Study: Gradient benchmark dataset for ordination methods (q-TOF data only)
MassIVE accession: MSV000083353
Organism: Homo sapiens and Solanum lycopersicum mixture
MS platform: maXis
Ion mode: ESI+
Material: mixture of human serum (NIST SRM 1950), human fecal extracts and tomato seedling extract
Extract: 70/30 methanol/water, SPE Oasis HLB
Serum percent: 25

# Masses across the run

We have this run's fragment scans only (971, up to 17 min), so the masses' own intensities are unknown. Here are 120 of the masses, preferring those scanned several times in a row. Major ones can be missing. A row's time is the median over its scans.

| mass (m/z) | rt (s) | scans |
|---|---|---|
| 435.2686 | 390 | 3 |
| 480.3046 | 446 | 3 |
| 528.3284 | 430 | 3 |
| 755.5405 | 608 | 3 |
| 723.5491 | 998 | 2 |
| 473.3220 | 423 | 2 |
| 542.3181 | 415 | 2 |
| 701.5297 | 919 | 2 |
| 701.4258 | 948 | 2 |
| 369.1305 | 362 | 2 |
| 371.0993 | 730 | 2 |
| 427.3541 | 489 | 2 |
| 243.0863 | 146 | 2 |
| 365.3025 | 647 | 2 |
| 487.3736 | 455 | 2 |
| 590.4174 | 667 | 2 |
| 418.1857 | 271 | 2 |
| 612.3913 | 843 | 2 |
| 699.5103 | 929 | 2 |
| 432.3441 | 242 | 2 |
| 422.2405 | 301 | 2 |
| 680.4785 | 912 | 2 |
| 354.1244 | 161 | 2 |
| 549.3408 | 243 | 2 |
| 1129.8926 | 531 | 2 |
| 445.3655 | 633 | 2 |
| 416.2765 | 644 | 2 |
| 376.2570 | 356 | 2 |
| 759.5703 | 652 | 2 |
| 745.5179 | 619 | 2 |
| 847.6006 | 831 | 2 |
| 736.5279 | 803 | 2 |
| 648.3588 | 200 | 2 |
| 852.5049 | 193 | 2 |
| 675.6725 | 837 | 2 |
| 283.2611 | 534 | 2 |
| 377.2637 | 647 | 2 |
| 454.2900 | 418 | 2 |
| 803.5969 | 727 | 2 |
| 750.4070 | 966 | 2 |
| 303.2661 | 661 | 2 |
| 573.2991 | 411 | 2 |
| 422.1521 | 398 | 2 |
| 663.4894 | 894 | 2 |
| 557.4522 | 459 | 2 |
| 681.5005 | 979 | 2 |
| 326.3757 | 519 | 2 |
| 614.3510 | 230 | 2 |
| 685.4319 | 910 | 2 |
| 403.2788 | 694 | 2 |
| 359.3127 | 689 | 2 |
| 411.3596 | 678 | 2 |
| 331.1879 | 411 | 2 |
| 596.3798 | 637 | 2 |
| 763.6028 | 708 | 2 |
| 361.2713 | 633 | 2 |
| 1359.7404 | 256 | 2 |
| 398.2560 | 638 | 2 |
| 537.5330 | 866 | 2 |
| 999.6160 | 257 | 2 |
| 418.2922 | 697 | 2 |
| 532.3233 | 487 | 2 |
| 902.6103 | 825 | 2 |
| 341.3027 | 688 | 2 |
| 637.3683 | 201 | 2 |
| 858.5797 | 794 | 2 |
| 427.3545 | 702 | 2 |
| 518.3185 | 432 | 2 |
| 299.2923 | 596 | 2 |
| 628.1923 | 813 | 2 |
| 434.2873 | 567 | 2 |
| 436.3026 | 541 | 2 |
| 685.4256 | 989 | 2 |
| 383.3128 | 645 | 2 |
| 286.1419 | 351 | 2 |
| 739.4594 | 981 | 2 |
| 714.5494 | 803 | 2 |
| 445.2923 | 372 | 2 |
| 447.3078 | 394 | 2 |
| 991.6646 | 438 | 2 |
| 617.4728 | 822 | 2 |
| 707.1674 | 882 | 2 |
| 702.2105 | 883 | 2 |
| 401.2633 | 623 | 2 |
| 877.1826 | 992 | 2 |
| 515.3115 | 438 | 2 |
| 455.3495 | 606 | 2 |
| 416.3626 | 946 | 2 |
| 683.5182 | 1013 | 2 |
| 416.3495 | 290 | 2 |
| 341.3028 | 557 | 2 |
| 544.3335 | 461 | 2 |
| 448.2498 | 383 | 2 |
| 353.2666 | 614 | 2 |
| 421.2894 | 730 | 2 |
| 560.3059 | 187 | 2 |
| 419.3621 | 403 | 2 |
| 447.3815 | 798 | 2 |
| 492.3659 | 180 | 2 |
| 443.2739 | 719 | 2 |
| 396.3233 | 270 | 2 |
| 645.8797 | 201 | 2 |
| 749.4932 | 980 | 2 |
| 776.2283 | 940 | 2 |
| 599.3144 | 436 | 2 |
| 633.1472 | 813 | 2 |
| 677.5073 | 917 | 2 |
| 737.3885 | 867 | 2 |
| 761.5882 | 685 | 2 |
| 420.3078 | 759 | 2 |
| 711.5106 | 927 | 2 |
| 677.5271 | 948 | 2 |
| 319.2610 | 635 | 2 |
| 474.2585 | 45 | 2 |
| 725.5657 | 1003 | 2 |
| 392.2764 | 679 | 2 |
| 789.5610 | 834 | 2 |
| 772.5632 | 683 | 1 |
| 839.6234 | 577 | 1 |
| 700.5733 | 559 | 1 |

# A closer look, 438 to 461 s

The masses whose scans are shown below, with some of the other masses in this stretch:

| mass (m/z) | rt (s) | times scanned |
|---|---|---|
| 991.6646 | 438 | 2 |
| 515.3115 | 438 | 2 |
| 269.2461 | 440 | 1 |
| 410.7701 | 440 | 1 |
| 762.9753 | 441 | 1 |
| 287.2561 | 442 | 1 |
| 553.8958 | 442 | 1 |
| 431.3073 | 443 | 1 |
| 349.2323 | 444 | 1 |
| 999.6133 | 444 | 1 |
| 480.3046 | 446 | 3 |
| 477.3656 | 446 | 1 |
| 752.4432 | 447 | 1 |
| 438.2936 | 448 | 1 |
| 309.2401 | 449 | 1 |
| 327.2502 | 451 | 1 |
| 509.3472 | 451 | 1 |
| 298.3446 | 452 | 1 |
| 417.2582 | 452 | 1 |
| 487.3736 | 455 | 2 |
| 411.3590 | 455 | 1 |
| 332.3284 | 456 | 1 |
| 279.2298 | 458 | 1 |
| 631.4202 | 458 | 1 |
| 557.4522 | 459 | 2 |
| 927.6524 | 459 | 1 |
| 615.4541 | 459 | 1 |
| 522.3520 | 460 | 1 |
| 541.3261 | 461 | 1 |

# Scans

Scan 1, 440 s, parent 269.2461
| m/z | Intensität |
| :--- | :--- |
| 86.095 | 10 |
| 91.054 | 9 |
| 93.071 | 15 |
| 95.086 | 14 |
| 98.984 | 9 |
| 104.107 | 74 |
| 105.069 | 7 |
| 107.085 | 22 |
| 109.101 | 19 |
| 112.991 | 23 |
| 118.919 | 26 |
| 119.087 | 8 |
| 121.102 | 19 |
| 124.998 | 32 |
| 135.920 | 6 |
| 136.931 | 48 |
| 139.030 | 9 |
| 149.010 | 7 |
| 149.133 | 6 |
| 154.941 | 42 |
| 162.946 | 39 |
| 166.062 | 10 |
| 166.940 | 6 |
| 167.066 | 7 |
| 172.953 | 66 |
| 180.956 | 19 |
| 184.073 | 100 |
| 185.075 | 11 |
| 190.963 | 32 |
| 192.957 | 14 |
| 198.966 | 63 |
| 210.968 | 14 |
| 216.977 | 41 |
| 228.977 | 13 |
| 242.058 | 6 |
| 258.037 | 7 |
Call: Small ions: 109.101 C8H13+, 95.086 C7H11+. Formula: undetermined. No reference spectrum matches.

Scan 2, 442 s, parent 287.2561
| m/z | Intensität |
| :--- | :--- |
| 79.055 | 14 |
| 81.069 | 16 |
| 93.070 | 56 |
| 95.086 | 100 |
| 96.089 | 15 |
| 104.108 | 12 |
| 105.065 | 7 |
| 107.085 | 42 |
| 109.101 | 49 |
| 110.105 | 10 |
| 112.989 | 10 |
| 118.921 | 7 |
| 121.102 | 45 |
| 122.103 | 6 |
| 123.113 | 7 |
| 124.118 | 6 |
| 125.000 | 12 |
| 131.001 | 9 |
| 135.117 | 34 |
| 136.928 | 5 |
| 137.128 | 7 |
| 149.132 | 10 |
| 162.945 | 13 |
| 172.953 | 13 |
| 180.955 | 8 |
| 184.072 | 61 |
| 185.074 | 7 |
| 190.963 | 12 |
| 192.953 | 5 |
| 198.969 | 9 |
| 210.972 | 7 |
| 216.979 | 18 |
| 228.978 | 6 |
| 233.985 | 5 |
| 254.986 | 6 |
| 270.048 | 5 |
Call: Formula: undetermined. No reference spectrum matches.

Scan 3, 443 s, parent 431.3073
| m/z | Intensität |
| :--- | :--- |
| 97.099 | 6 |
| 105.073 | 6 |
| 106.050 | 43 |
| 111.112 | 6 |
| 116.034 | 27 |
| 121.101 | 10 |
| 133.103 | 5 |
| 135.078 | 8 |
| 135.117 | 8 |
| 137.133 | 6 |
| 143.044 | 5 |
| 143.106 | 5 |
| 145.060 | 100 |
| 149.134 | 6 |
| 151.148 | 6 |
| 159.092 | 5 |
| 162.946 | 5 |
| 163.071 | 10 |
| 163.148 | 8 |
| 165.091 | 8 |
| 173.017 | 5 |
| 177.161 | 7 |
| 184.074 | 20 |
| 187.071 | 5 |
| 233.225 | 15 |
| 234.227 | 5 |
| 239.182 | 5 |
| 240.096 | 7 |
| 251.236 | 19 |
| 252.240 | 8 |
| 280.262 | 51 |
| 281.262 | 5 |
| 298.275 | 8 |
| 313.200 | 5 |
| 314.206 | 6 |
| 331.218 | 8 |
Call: [M+H]+ of C22H42N2O6; a weak lead is N-3-hydroxy-13-methyl-hexadecanoyl glycyl-serine, CC(C)CCCCCCCCCCCC(O)CC(=O)NCC(=O)NC(CO)C(=O)O or something close to it. Likely class: Carboxylic acids and derivatives.
Fragment ions: 106.050 C3H8NO3+; 116.034 C4H6NO3+; 121.101 C9H13+; 135.117 C10H15+; 143.044 C5H7N2O3+; 143.106 C8H15O2+; 145.060 C5H9N2O3+; 151.148 C11H19+; 163.071 C5H11N2O4+; 163.148 C12H19+; 165.091 C10H13O2+; 187.071 C7H11N2O4+; 233.225 C17H29+; 251.236 C17H31O+; 280.262 C18H34NO+; 313.200 C17H29O5+

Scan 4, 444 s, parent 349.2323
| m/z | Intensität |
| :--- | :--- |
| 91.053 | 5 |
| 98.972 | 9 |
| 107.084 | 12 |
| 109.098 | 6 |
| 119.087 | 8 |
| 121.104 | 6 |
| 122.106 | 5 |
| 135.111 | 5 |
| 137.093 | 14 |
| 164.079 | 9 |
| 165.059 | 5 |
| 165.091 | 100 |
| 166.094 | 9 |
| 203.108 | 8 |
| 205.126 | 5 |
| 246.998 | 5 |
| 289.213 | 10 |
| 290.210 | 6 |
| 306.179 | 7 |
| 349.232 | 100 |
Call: Tentative composition C19H34NaO4+. Likely class: Fatty Acyls. This ion alone may not settle the call.
Fragment ions: 91.053 C7H7+; 137.093 C7H14NaO+; 165.091 C10H13O2+; 289.213 C17H30NaO2+ loss of C2H4O2; 349.232 precursor

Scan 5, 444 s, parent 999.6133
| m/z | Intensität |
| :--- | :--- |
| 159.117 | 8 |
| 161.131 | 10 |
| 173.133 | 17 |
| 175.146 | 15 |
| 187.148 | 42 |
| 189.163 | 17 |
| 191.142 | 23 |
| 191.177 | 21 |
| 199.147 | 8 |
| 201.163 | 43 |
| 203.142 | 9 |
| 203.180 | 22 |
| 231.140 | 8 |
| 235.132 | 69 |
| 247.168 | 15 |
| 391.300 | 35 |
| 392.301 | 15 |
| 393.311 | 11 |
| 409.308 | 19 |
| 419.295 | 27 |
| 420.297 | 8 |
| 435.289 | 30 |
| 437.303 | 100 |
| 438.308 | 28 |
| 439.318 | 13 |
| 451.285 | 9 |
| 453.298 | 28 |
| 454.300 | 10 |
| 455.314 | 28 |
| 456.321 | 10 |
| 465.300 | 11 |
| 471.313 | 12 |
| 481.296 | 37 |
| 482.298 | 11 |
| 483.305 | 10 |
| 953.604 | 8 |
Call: Small ions: 173.133 C13H17+, 159.117 C12H15+. Formula: undetermined. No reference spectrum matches.

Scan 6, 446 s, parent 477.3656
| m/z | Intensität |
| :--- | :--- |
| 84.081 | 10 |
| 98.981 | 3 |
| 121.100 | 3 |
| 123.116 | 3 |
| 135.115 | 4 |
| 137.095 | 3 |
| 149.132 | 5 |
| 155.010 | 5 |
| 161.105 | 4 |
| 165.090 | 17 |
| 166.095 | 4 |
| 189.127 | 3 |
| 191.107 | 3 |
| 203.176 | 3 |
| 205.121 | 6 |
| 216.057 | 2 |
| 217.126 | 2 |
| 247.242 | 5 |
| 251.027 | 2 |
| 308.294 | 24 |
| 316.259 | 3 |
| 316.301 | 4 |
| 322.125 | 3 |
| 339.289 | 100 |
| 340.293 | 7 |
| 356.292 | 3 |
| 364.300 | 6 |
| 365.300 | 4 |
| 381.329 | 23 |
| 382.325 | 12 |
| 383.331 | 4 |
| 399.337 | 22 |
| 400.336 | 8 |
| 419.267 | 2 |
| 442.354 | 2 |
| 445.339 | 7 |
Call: Ranked ion formulas (unconfirmed): C28H49N2O4+, score 0.55. The first would be C28H48N2O4 as [M+H]+. If C28H49N2O4+: peaks explained: 399.337 C26H43N2O+, 364.300 C26H38N+, 339.289 C21H39O3+, 316.301 C22H38N+, 308.294 C20H38NO+, 247.242 C18H31+, 205.121 C13H17O2+, 165.090 C10H13O2+, 149.132 C11H17+, 84.081 C5H10N+. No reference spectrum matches.

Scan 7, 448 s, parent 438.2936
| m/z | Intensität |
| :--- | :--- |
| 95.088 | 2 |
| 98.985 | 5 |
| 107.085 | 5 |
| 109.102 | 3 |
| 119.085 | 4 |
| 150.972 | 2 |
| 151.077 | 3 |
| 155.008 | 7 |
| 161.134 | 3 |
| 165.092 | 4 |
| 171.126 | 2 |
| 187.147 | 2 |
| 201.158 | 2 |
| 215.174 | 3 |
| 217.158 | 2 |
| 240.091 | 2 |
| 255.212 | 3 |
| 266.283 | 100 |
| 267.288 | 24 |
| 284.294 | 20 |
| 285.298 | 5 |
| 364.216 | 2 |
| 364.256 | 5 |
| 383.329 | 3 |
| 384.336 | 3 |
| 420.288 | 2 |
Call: A weak lead: LPE O-16:1, C21H44NO6P, [M+H]+. This scan alone may not settle the call.
Fragment ions: 98.985 H4O4P+; 107.085 C8H11+; 119.085 C9H11+; 266.283 C18H36N+; 284.294 C18H38NO+

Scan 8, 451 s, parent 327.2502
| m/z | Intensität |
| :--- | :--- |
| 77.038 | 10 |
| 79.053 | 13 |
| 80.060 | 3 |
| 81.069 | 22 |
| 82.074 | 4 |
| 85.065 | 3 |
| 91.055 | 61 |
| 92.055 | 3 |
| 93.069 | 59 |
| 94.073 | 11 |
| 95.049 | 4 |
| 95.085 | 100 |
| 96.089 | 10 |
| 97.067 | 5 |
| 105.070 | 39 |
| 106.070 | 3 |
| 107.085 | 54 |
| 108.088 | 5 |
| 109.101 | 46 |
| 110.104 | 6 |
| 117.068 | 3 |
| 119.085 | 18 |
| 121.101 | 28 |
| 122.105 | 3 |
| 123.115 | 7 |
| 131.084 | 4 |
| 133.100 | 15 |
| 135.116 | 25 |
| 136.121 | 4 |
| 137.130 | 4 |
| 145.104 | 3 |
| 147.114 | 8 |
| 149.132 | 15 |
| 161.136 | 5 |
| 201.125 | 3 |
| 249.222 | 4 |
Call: C19H35O4+; most likely C19H34O4 as [M+H]+. No structure assigned.
Fragment ions: 77.038 C6H5+; 79.053 C6H7+; 81.069 C6H9+; 91.055 C7H7+; 93.069 C7H9+; 95.049 C6H7O+; 95.085 C7H11+; 105.070 C8H9+; 107.085 C8H11+; 109.101 C8H13+; 119.085 C9H11+; 121.101 C9H13+; 133.100 C10H13+; 135.116 C10H15+; 149.132 C11H17+

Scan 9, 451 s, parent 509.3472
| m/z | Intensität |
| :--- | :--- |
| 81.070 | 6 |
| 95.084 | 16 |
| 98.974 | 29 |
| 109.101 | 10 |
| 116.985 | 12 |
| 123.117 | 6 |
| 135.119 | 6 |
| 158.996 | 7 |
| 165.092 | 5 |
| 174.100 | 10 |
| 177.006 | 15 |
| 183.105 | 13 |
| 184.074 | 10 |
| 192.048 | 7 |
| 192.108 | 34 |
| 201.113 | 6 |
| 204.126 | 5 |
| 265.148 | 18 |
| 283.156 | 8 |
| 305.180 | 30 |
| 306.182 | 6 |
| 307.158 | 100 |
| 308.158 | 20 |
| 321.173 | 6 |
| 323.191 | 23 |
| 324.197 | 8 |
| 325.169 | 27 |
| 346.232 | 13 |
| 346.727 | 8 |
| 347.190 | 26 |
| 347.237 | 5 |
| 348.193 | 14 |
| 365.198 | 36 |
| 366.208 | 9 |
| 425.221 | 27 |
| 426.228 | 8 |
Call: Small ions: 123.117 C9H15+, 109.101 C8H13+, 81.070 C6H9+. Formula: undetermined. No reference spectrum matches.

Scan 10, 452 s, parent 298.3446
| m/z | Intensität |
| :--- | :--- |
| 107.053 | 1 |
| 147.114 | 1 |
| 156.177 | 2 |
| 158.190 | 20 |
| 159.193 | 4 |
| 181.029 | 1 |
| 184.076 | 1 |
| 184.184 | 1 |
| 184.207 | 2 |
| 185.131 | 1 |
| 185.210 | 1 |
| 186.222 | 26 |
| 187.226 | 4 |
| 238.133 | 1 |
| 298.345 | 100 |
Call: Tentative composition C20H44N+. This spectrum alone may not be enough to confirm it.
Fragment ions: 158.190 C10H24N+; 186.222 C12H28N+; 298.345 precursor

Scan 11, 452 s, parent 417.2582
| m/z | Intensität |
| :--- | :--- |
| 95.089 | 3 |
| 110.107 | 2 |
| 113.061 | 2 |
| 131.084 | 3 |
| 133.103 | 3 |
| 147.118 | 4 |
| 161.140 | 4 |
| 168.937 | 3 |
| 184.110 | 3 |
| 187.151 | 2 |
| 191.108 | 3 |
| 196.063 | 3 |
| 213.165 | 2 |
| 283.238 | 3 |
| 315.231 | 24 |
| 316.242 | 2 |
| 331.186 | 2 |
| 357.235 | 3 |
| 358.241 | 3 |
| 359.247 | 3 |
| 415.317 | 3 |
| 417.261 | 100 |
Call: Tentative composition C23H38NaO5+. This scan alone may not settle the call.

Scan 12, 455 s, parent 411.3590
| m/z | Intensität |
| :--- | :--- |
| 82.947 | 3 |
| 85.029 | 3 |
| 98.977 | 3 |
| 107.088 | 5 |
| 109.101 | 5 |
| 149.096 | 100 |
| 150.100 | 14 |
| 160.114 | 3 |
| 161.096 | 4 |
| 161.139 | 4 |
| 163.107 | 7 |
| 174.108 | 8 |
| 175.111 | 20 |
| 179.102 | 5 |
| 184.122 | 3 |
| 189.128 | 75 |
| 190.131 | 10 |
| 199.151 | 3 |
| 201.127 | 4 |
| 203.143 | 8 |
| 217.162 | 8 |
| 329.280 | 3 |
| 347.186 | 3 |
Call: [M+H]+ of C29H46O; a weak lead is CC(C)=CCCC(C)CCCC(C)=CCCC1(C)CCc2cc(C)c(C)c(C)c2O1 or something close to it. Likely class: Prenol lipids.
Fragment ions: 109.101 C8H13+; 149.096 C10H13O+; 175.111 C12H15O+; 189.128 C13H17O+; 203.143 C14H19O+
Possible structures (probability): CC(C)=CCCC(C)CCCC(C)=CCCC1(C)CCc2cc(C)c(C)c(C)c2O1 as [M+H]+, p=0.09; CC(C)=CCCC(C)CCCC(C)CCCC1(C)CCc2c(C)c(O)c(C)c(C)c2O1 as [M+H-H2O]+, p=0.06; CC(C)=CCCC(C)CCCC(C)=CCCC1(C)CCc2c(C)cc(C)c(C)c2O1 as [M+H]+ (in silico), p=0.03; none of these, p=0.82

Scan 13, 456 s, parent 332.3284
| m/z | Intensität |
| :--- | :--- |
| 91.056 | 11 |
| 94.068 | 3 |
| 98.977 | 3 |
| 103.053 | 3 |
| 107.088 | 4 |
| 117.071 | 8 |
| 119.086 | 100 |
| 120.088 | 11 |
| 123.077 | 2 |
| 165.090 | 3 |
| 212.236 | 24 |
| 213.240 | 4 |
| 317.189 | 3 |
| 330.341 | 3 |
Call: [M]+ of C23H42N; a weak lead is dodecyl-[(4-ethylphenyl)methyl]-dimethylazanium, CCCCCCCCCCCC[N+](C)(C)Cc1ccc(CC)cc1 or something close to it. This scan alone may not settle the call.
Fragment ions: 119.086 C9H11+; 212.236 C14H30N+

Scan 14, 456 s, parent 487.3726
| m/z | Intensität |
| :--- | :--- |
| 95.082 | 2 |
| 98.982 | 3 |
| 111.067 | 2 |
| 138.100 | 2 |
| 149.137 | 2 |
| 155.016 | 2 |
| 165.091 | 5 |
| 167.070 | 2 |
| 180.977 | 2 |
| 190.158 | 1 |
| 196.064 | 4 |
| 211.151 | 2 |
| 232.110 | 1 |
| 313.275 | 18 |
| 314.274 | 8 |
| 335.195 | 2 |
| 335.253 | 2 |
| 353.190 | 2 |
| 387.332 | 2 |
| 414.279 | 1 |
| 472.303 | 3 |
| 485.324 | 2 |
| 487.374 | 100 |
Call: Tentative composition C29H52NaO4+. This ion alone may not settle the call.

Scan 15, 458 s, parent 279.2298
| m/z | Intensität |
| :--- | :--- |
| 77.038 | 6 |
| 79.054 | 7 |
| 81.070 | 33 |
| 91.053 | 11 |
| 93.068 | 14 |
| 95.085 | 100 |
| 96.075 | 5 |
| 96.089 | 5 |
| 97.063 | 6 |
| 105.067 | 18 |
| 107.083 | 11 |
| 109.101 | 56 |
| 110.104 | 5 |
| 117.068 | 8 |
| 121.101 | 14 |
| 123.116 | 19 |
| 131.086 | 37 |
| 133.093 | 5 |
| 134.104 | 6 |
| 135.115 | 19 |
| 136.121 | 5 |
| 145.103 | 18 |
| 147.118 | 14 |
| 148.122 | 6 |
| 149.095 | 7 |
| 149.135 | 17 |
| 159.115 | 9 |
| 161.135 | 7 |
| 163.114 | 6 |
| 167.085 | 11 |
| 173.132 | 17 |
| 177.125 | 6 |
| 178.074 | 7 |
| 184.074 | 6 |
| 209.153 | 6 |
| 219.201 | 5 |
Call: The ion is C18H31O2+. This scan alone may not settle the call.
Fragment ions: 77.038 C6H5+; 79.054 C6H7+; 81.070 C6H9+; 95.085 C7H11+; 109.101 C8H13+; 121.101 C9H13+; 123.116 C9H15+; 131.086 C10H11+; 209.153 C13H21O2+ loss of C5H10

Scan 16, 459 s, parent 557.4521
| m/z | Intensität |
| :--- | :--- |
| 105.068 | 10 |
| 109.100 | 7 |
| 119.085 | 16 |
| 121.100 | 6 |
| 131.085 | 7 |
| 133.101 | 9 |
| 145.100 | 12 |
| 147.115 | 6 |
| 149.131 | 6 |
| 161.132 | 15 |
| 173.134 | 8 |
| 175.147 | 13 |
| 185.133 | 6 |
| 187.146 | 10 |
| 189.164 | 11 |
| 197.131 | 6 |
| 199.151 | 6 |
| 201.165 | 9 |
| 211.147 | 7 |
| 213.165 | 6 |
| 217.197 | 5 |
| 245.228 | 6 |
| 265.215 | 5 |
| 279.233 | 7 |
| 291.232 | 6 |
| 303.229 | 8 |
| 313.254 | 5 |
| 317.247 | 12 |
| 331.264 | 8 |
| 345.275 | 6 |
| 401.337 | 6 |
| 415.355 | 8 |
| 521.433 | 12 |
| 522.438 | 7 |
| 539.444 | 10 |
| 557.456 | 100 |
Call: Tentative composition C36H61O4+. This scan alone may not settle the call.

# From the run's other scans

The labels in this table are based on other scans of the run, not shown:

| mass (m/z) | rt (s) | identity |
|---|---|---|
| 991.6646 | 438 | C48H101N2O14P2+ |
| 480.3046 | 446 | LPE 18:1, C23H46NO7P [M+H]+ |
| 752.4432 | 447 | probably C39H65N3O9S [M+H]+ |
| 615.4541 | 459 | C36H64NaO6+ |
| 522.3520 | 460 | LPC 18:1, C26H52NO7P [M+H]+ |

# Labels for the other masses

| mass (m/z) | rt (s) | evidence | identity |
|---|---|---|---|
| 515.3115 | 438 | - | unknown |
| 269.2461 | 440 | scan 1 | unknown |
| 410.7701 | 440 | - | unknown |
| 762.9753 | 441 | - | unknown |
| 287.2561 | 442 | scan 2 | unknown |
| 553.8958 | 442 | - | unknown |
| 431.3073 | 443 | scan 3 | tentatively N-3-hydroxy-13-methyl-hexadecanoyl glycyl-serine or an isomer, C22H42N2O6 [M+H]+ |
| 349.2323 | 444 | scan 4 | tentatively C19H34NaO4+ |
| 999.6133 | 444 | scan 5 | unknown |
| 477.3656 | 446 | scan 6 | unknown |
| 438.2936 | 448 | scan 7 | tentatively LPE O-16:1, C21H44NO6P [M+H]+ |
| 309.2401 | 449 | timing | probably [M+H-H2O]+ of the molecule that gives 327.2502 (C19H34O4) |
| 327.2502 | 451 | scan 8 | probably C19H34O4 [M+H]+ |
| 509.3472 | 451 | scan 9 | unknown |
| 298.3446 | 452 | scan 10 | tentatively C20H44N+ |
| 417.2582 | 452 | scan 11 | tentatively C23H38NaO5+ |
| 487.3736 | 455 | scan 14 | tentatively C29H52NaO4+ |
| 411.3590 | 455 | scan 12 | tentatively CC(C)=CCCC(C)CCCC(C)=CCCC1(C)CCc2cc(C)c(C)c(C)c2O1 or an isomer, C29H46O [M+H]+ |
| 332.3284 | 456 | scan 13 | tentatively dodecyl-[(4-ethylphenyl)methyl]-dimethylazanium or an isomer, C23H42N [M]+, usually a lab contaminant |
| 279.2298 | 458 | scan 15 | probably C18H31O2+ |
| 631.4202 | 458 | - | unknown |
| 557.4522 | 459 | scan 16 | tentatively C36H61O4+ |
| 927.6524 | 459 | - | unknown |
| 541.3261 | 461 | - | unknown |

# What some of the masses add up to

- At 451 s, 2 masses probably come from one molecule, C19H34O4: 327.2502 [M+H]+ and 309.2401 [M+H-H2O]+.